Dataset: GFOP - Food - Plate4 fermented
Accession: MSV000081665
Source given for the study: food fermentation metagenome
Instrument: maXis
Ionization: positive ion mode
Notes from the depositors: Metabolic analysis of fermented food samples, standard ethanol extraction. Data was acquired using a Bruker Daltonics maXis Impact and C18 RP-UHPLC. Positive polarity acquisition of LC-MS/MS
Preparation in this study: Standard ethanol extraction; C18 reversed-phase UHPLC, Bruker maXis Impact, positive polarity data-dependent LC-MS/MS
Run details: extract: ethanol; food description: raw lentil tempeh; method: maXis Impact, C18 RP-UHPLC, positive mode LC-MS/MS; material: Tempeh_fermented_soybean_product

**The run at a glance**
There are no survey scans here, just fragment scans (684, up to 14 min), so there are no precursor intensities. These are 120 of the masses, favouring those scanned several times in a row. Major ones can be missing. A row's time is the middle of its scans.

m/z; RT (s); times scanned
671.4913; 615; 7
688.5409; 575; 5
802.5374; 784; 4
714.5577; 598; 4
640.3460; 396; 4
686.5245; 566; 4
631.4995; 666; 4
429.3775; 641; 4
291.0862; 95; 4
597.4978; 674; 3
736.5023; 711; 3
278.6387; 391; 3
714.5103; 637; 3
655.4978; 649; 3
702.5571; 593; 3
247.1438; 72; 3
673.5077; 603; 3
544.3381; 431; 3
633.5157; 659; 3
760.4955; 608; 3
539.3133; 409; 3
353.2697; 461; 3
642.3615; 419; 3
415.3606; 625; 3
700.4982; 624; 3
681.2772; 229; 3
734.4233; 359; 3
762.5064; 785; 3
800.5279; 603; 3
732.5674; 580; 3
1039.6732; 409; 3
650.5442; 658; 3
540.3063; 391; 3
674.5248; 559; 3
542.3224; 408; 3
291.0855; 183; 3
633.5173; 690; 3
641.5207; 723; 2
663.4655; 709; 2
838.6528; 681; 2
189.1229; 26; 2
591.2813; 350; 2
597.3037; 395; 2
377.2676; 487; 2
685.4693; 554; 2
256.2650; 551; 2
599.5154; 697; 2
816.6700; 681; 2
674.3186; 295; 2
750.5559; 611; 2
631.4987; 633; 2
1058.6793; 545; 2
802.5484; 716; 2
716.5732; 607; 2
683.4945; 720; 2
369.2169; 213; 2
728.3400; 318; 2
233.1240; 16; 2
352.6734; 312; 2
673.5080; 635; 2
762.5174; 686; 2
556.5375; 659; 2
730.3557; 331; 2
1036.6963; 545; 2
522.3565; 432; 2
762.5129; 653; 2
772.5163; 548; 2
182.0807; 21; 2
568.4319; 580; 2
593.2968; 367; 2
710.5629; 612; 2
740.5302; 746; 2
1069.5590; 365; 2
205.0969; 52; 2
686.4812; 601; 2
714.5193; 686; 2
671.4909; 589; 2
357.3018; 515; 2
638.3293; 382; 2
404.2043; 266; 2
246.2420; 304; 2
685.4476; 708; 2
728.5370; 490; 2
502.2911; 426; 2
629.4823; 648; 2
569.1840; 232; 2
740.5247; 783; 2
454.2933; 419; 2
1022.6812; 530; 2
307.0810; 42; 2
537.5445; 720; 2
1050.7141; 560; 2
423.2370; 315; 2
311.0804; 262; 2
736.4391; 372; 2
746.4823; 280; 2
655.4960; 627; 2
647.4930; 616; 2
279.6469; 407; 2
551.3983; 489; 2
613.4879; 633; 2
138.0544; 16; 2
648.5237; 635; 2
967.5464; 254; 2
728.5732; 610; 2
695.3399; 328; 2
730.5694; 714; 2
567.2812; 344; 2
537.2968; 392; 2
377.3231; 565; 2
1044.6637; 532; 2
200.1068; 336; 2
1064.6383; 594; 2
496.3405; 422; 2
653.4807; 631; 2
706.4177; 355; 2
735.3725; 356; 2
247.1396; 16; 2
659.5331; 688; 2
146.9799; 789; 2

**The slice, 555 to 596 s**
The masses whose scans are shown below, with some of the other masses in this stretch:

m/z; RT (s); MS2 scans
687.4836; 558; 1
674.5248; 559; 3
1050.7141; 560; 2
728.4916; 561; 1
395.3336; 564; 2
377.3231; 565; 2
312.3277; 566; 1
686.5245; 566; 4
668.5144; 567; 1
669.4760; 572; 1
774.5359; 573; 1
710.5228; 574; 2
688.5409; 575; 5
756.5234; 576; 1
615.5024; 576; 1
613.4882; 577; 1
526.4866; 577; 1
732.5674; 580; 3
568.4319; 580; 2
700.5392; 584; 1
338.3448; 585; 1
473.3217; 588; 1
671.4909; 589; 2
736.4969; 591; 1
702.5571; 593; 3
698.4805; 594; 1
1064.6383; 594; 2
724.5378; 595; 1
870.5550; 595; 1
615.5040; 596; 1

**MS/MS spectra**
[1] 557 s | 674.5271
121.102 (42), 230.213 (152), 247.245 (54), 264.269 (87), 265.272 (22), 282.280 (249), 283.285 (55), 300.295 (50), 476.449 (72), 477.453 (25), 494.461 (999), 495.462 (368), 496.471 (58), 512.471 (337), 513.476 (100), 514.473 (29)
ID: Ion C37H72NO9+, likely [M+H]+ of C37H71NO9; structure open. Confidence 0.98. Likely class: Sphingolipids.
Fragment ions: 121.102 C9H13+ | 230.213 C13H28NO2+ | 264.269 C18H34N+ | 282.280 C18H36NO+ | 476.449 C31H58NO2+ | 494.461 C31H60NO3+ | 496.471 C31H62NO3+ | 512.471 C31H62NO4+

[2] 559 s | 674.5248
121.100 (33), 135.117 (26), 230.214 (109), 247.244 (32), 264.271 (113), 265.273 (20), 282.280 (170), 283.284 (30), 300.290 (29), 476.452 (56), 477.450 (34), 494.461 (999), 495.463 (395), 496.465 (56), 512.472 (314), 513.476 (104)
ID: Ion C37H72NO9+, likely [M+H]+ of C37H71NO9; structure open. Confidence 0.98. Likely class: Sphingolipids.
Fragment ions: 230.214 C13H28NO2+ | 282.280 C18H36NO+ | 494.461 C31H60NO3+ | 512.472 C31H62NO4+

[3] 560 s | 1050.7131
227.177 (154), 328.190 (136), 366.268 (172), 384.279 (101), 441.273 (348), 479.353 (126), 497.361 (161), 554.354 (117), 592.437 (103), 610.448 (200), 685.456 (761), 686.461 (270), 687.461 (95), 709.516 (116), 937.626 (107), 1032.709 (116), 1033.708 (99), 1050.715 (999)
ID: [M+H]+ of C54H95N7O13; probably Surfactin D, CC(C)CCCCCCCCCCC1CC(=O)NC(CCC(=O)O)C(=O)NC(CC(C)C)C(=O)NC(CC(C)C)C(=O)NC(C(C)C)C(=O)NC(CC(=O)O)C(=O)NC(CC(C)C)C(=O)NC(CC(C)C)C(=O)O1 or a near isomer. Confidence 0.89. Likely class: Peptidomimetics.
Structure candidates for C54H95N7O13 [M+H]+, most likely first: Surfactin D, CC(C)CCCCCCCCCCC1CC(=O)NC(CCC(=O)O)C(=O)NC(CC(C)C)C(=O)NC(CC(C)C)C(=O)NC(C(C)C)C(=O)NC(CC(=O)O)C(=O)NC(CC(C)C)C(=O)NC(CC(C)C)C(=O)O1: 5% | CCCCCCCCCCCCCC1CC(=O)NC(CCC(=O)O)C(=O)NC(CC(C)C)C(=O)NC(CC(C)C)C(=O)NC(C(C)C)C(=O)NC(CC(=O)O)C(=O)NC(CC(C)C)C(=O)NC(CC(C)C)C(=O)O1 (in silico): 4% | CCCC1NC(=O)C(CCC(=O)O)NC(=O)CC(CCCCCCCCCCCC(C)C)OC(=O)C(C(C)C)NC(=O)C(CC(C)C)NC(=O)C(CC(=O)O)NC(=O)C(CC(C)C)NC(=O)C(CC(C)C)NC1=O: 4% | not listed: 87%

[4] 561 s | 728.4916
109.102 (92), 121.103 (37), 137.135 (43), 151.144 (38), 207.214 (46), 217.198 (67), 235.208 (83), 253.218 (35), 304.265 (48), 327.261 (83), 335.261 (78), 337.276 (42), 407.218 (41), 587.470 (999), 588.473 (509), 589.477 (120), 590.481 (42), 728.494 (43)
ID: Likely the lipid PE 34:4;O (C39H70NO9P, [M+H]+). Confidence 0.79.
Fragment ions: 109.102 C8H13+ | 304.265 C20H34NO+ | 407.218 C19H36O7P+ | 587.470 C37H63O5+ | 588.473 C33H67NO5P+

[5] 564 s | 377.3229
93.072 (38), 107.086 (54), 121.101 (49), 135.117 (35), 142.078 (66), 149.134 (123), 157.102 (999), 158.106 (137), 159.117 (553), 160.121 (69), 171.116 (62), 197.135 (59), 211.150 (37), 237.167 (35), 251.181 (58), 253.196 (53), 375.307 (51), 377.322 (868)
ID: Ion formula probably C28H41+. Confidence 0.75.
Fragment ions: 107.086 C8H11+ | 121.101 C9H13+ | 149.134 C11H17+ | 157.102 C12H13+ | 159.117 C12H15+ | 171.116 C13H15+ | 251.181 C19H23+ | 253.196 C19H25+ | 377.322 C28H41+ (precursor)

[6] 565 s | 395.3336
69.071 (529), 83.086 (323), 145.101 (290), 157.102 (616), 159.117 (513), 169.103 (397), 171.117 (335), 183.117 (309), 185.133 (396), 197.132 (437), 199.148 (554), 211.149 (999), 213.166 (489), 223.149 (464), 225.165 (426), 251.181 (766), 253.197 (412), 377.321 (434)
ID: Composition C28H43O+; not identified further. Confidence 1.00. Likely class: Steroids and steroid derivatives.
Fragment ions: 69.071 C5H9+ | 83.086 C6H11+ | 145.101 C11H13+ | 157.102 C12H13+ | 159.117 C12H15+ | 169.103 C13H13+ | 171.117 C13H15+ | 183.117 C14H15+ | 185.133 C14H17+ | 197.132 C15H17+ | 199.148 C15H19+ | 211.149 C16H19+ | 213.166 C16H21+ | 223.149 C17H19+ | 225.165 C17H21+ | 251.181 C19H23+ | 253.197 C19H25+ | 377.321 C28H41+ (loss of H2O)
Structure candidates, most likely first: Cerevisterol, CC(C)C(C)C=CC(C)C1CCC2C3=CC(O)C4(O)CC(O)CCC4(C)C3CCC21C as [M+H-2H2O]+: 31% | ergosta-5,7,22,24(28)-tetraen-3beta-ol, C=C(C=CC(C)C1CCC2C3=CC=C4CC(O)CCC4(C)C3CCC21C)C(C)C as [M+H]+: 14% | 2beta,3beta,12alpha-trihydroxyergosta-7,22-diene, CC(C)C(C)C=CC(C)C1CCC2C3=CCC4CC(O)C(O)CC4(C)C3CC(O)C21C as [M+H-2H2O]+: 6% | not listed: 49%

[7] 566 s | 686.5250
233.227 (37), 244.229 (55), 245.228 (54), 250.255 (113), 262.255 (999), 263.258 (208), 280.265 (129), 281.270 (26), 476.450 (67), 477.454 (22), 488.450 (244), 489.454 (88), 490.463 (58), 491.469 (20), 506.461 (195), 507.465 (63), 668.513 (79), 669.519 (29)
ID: Tentatively the lipid HexCer 32:2;O3 (C38H71NO9, [M+H]+). Confidence 0.62.
Fragment ions: 244.229 C14H30NO2+ | 245.228 C18H29+ | 250.255 C17H32N+ | 262.255 C18H32N+ | 280.265 C18H34NO+ | 476.450 C31H58NO2+ | 488.450 C32H58NO2+ | 490.463 C32H60NO2+ | 506.461 C32H60NO3+ | 668.513 C38H70NO8+ (loss of H2O)

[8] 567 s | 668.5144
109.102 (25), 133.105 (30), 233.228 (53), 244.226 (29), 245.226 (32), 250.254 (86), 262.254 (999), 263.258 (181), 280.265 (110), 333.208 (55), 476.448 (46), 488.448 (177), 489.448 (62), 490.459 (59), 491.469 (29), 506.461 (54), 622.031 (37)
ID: Comes out with scan 7, and together they fit one molecule, C38H71NO9, as [M+H]+ there and [M+H-H2O]+ here. Going by this scan only: Tentatively the lipid HexCer 32:3;O2 (C38H69NO8, [M+H]+). Confidence 0.61.
Fragment ions: 233.228 C17H29+ | 250.254 C17H32N+ | 262.254 C18H32N+ | 280.265 C18H34NO+ | 333.208 C20H29O4+ | 476.448 C31H58NO2+ | 488.448 C32H58NO2+ | 490.459 C32H60NO2+ | 506.461 C32H60NO3+

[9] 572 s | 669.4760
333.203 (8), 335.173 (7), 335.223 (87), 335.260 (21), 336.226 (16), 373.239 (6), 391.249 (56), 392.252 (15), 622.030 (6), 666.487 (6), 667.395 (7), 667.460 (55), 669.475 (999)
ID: Ion formula probably C39H66NaO7+.
Fragment ions: 335.260 C21H35O3+ | 373.239 C23H33O4+ | 669.475 C39H66NaO7+ (precursor)

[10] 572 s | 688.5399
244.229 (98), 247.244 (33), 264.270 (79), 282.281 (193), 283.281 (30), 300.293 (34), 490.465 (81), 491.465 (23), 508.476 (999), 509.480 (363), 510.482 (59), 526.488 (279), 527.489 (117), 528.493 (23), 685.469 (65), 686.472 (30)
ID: Tentatively the lipid HexCer 32:1;O3 (C38H73NO9, [M+H]+). Confidence 0.55.
Fragment ions: 244.229 C14H30NO2+ | 264.270 C18H34N+ | 282.281 C18H36NO+ | 490.465 C32H60NO2+ | 508.476 C32H62NO3+ | 526.488 C32H64NO4+

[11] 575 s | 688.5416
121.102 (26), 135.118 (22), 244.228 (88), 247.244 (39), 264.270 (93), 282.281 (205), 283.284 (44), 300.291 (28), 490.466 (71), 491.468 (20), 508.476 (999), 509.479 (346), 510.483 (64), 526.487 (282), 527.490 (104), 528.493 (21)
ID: Tentatively the lipid HexCer 32:1;O3 (C38H73NO9, [M+H]+). Confidence 0.55.
Fragment ions: 244.228 C14H30NO2+ | 264.270 C18H34N+ | 282.281 C18H36NO+ | 490.466 C32H60NO2+ | 508.476 C32H62NO3+ | 526.487 C32H64NO4+

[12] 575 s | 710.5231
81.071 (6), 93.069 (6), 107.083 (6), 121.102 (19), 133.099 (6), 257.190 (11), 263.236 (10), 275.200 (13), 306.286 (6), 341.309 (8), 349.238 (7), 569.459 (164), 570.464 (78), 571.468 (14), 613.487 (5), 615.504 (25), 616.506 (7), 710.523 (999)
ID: Appears at about the same time as scan 10, and the two masses fit one molecule, C38H73NO9, as [M+H]+ there and [M+Na]+ here. Likely the lipid HexCer 32:1;O3 (C38H73NO9, [M+Na]+). This ion alone may not settle the call. Confidence 0.88.
Fragment ions: 121.102 C9H13+ | 710.523 C38H73NNaO9+ (precursor)

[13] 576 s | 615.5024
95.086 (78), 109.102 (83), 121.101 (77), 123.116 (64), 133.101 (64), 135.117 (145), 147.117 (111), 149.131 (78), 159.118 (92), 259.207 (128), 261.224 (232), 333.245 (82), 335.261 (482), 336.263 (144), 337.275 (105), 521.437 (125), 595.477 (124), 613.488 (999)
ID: Composition C39H67O5+; not identified further.

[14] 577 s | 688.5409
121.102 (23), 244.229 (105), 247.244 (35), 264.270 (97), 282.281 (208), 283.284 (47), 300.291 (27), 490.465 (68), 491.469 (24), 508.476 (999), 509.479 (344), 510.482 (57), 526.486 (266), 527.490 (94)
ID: Appears at about the same time as scan 12, and the two masses fit one molecule, C38H73NO9, as [M+Na]+ there and [M+H]+ here. Tentatively the lipid HexCer 32:1;O3 (C38H73NO9, [M+H]+). Confidence 0.55.
Fragment ions: 244.229 C14H30NO2+ | 264.270 C18H34N+ | 282.281 C18H36NO+ | 490.465 C32H60NO2+ | 508.476 C32H62NO3+ | 526.486 C32H64NO4+

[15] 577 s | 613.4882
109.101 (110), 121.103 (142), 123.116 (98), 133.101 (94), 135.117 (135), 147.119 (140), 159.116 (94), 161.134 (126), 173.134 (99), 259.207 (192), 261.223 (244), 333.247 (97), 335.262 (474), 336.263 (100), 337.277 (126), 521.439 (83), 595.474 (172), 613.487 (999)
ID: Composition C39H65O5+; not identified further. Confidence 1.00. Likely class: Glycerolipids.
Fragment ions: 109.101 C8H13+ | 121.103 C9H13+ | 123.116 C9H15+ | 133.101 C10H13+ | 135.117 C10H15+ | 159.116 C12H15+ | 161.134 C12H17+ | 173.134 C13H17+ | 259.207 C18H27O+ | 261.223 C18H29O+ | 337.277 C21H37O3+ | 521.439 C36H57O2+ (loss of C3H8O3) | 595.474 C39H63O4+ (loss of H2O) | 613.487 C39H65O5+ (precursor)

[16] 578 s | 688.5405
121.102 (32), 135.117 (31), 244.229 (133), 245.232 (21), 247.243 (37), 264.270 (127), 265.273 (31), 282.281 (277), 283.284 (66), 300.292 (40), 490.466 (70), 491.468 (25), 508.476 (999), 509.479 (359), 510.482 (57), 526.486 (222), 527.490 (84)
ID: Comes out with scan 12, and the two masses fit one molecule, C38H73NO9, as [M+Na]+ there and [M+H]+ here. Tentatively the lipid HexCer 32:1;O3 (C38H73NO9, [M+H]+). Confidence 0.55.
Fragment ions: 244.229 C14H30NO2+ | 264.270 C18H34N+ | 282.281 C18H36NO+ | 300.292 C18H38NO2+ | 490.466 C32H60NO2+ | 508.476 C32H62NO3+ | 526.486 C32H64NO4+

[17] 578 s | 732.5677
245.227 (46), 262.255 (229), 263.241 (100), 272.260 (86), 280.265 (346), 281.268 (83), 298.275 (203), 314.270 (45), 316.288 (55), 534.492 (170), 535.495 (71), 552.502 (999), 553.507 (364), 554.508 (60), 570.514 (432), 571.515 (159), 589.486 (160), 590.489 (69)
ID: Ion C40H78NO10+, likely [M+H]+ of C40H77NO10; structure open. Confidence 0.99. Likely class: Sphingolipids.
Fragment ions: 245.227 C18H29+ | 262.255 C18H32N+ | 272.260 C16H34NO2+ | 280.265 C18H34NO+ | 298.275 C18H36NO2+ | 314.270 C18H36NO3+ | 534.492 C34H64NO3+ | 552.502 C34H66NO4+ | 570.514 C34H68NO5+ | 589.486 C37H65O5+

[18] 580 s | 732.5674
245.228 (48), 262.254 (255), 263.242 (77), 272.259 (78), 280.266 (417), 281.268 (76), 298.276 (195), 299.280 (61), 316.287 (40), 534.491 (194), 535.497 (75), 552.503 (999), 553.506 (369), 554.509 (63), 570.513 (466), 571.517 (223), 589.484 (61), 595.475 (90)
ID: Ion C40H78NO10+, likely [M+H]+ of C40H77NO10; structure open. Confidence 0.99. Likely class: Sphingolipids.
Fragment ions: 245.228 C18H29+ | 262.254 C18H32N+ | 272.259 C16H34NO2+ | 280.266 C18H34NO+ | 298.276 C18H36NO2+ | 534.491 C34H64NO3+ | 552.503 C34H66NO4+ | 570.513 C34H68NO5+ | 589.484 C37H65O5+ | 595.475 C32H67O9+

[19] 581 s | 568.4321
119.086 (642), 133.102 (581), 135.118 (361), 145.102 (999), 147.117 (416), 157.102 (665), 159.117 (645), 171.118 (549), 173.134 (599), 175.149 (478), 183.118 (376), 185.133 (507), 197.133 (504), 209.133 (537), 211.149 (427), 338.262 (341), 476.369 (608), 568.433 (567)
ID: Fragments with one fitting formula: 135.118 C10H15+, 119.086 C9H11+. Ranked ion formulas (unconfirmed): C31H58N3O6+ 0.14; C36H58NO4+ 0.10. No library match. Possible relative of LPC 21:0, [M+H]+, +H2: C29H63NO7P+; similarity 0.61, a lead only.

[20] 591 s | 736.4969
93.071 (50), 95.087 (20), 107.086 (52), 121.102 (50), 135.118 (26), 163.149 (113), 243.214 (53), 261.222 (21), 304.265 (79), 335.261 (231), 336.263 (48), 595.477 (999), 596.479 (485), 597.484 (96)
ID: Tentatively the lipid PE 36:6 (C41H70NO8P, [M+H]+). Confidence 0.58.
Fragment ions: 93.071 C7H9+ | 107.086 C8H11+ | 121.102 C9H13+ | 163.149 C12H19+ | 304.265 C20H34NO+ | 595.477 C39H63O4+

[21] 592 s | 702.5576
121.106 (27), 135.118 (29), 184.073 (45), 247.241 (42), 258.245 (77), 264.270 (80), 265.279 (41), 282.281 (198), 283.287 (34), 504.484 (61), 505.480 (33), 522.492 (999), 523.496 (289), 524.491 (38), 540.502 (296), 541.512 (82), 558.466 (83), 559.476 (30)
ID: Ion formula probably C39H76NO9+. Confidence 0.87.
Fragment ions: 247.241 C18H31+ | 258.245 C15H32NO2+ | 264.270 C18H34N+ | 282.281 C18H36NO+ | 522.492 C33H64NO3+ | 540.502 C33H66NO4+ | 558.466 C32H64NO6+

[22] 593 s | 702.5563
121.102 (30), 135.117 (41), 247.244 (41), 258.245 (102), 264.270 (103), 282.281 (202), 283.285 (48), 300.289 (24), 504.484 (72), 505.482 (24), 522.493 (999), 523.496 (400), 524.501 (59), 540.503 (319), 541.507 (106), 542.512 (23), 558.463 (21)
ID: Ion formula probably C39H76NO9+. Confidence 0.87.
Fragment ions: 135.117 C10H15+ | 247.244 C18H31+ | 258.245 C15H32NO2+ | 264.270 C18H34N+ | 282.281 C18H36NO+ | 522.493 C33H64NO3+ | 540.503 C33H66NO4+

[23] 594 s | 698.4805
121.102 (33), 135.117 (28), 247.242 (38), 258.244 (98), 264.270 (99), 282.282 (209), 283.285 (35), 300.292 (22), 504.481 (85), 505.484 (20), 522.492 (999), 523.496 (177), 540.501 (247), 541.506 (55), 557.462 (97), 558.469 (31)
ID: Ion formula probably C38H69NO8P+.
Fragment ions: 258.244 C15H32NO2+ | 264.270 C18H34N+ | 282.282 C18H36NO+ | 540.501 C33H66NO4+

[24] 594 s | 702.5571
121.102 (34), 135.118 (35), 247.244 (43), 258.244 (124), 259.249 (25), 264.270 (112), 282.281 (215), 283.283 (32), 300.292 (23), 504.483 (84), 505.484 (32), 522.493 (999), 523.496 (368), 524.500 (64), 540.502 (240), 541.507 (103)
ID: Ion formula probably C39H76NO9+. Confidence 0.87.
Fragment ions: 247.244 C18H31+ | 258.244 C15H32NO2+ | 264.270 C18H34N+ | 282.281 C18H36NO+ | 522.493 C33H64NO3+ | 540.502 C33H66NO4+

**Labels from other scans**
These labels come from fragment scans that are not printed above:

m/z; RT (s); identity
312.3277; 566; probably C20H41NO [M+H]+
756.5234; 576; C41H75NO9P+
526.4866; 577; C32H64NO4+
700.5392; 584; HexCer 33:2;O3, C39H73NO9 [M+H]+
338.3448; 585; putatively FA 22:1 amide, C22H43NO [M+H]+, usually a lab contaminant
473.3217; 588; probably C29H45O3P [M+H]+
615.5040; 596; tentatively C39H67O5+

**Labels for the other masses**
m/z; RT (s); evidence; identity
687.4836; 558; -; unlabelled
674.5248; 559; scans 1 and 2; probably C37H71NO9 [M+H]+
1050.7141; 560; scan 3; likely Surfactin D or an isomer, C54H95N7O13 [M+H]+
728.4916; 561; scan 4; likely PE 34:4;O, C39H70NO9P [M+H]+
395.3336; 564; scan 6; C28H43O+
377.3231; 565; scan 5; tentatively C28H41+
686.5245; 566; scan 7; tentatively HexCer 32:2;O3, C38H71NO9 [M+H]+
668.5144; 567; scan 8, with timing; tentatively HexCer 32:3;O2, C38H69NO8 [M+H]+, though it may just be [M+H-H2O]+ of the molecule that gives 686.5245 (tentatively HexCer 32:2;O3)
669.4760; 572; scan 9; tentatively C39H66NaO7+
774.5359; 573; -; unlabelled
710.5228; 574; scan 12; likely HexCer 32:1;O3, C38H73NO9 [M+Na]+
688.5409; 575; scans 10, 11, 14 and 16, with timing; probably [M+H]+ of the molecule that gives 710.5228 (likely HexCer 32:1;O3)
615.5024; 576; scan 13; probably C39H67O5+
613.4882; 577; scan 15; C39H65O5+
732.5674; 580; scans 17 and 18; probably C40H77NO10 [M+H]+
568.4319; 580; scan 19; unlabelled
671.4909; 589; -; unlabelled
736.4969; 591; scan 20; tentatively PE 36:6, C41H70NO8P [M+H]+
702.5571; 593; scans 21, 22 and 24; tentatively C39H76NO9+
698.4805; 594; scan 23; tentatively C38H69NO8P+
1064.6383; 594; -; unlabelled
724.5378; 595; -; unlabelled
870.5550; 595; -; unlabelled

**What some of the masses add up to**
- At 574 s, 2 masses probably come from one molecule, likely HexCer 32:1;O3 (C38H73NO9): 710.5228 [M+Na]+ and 688.5409 [M+H]+.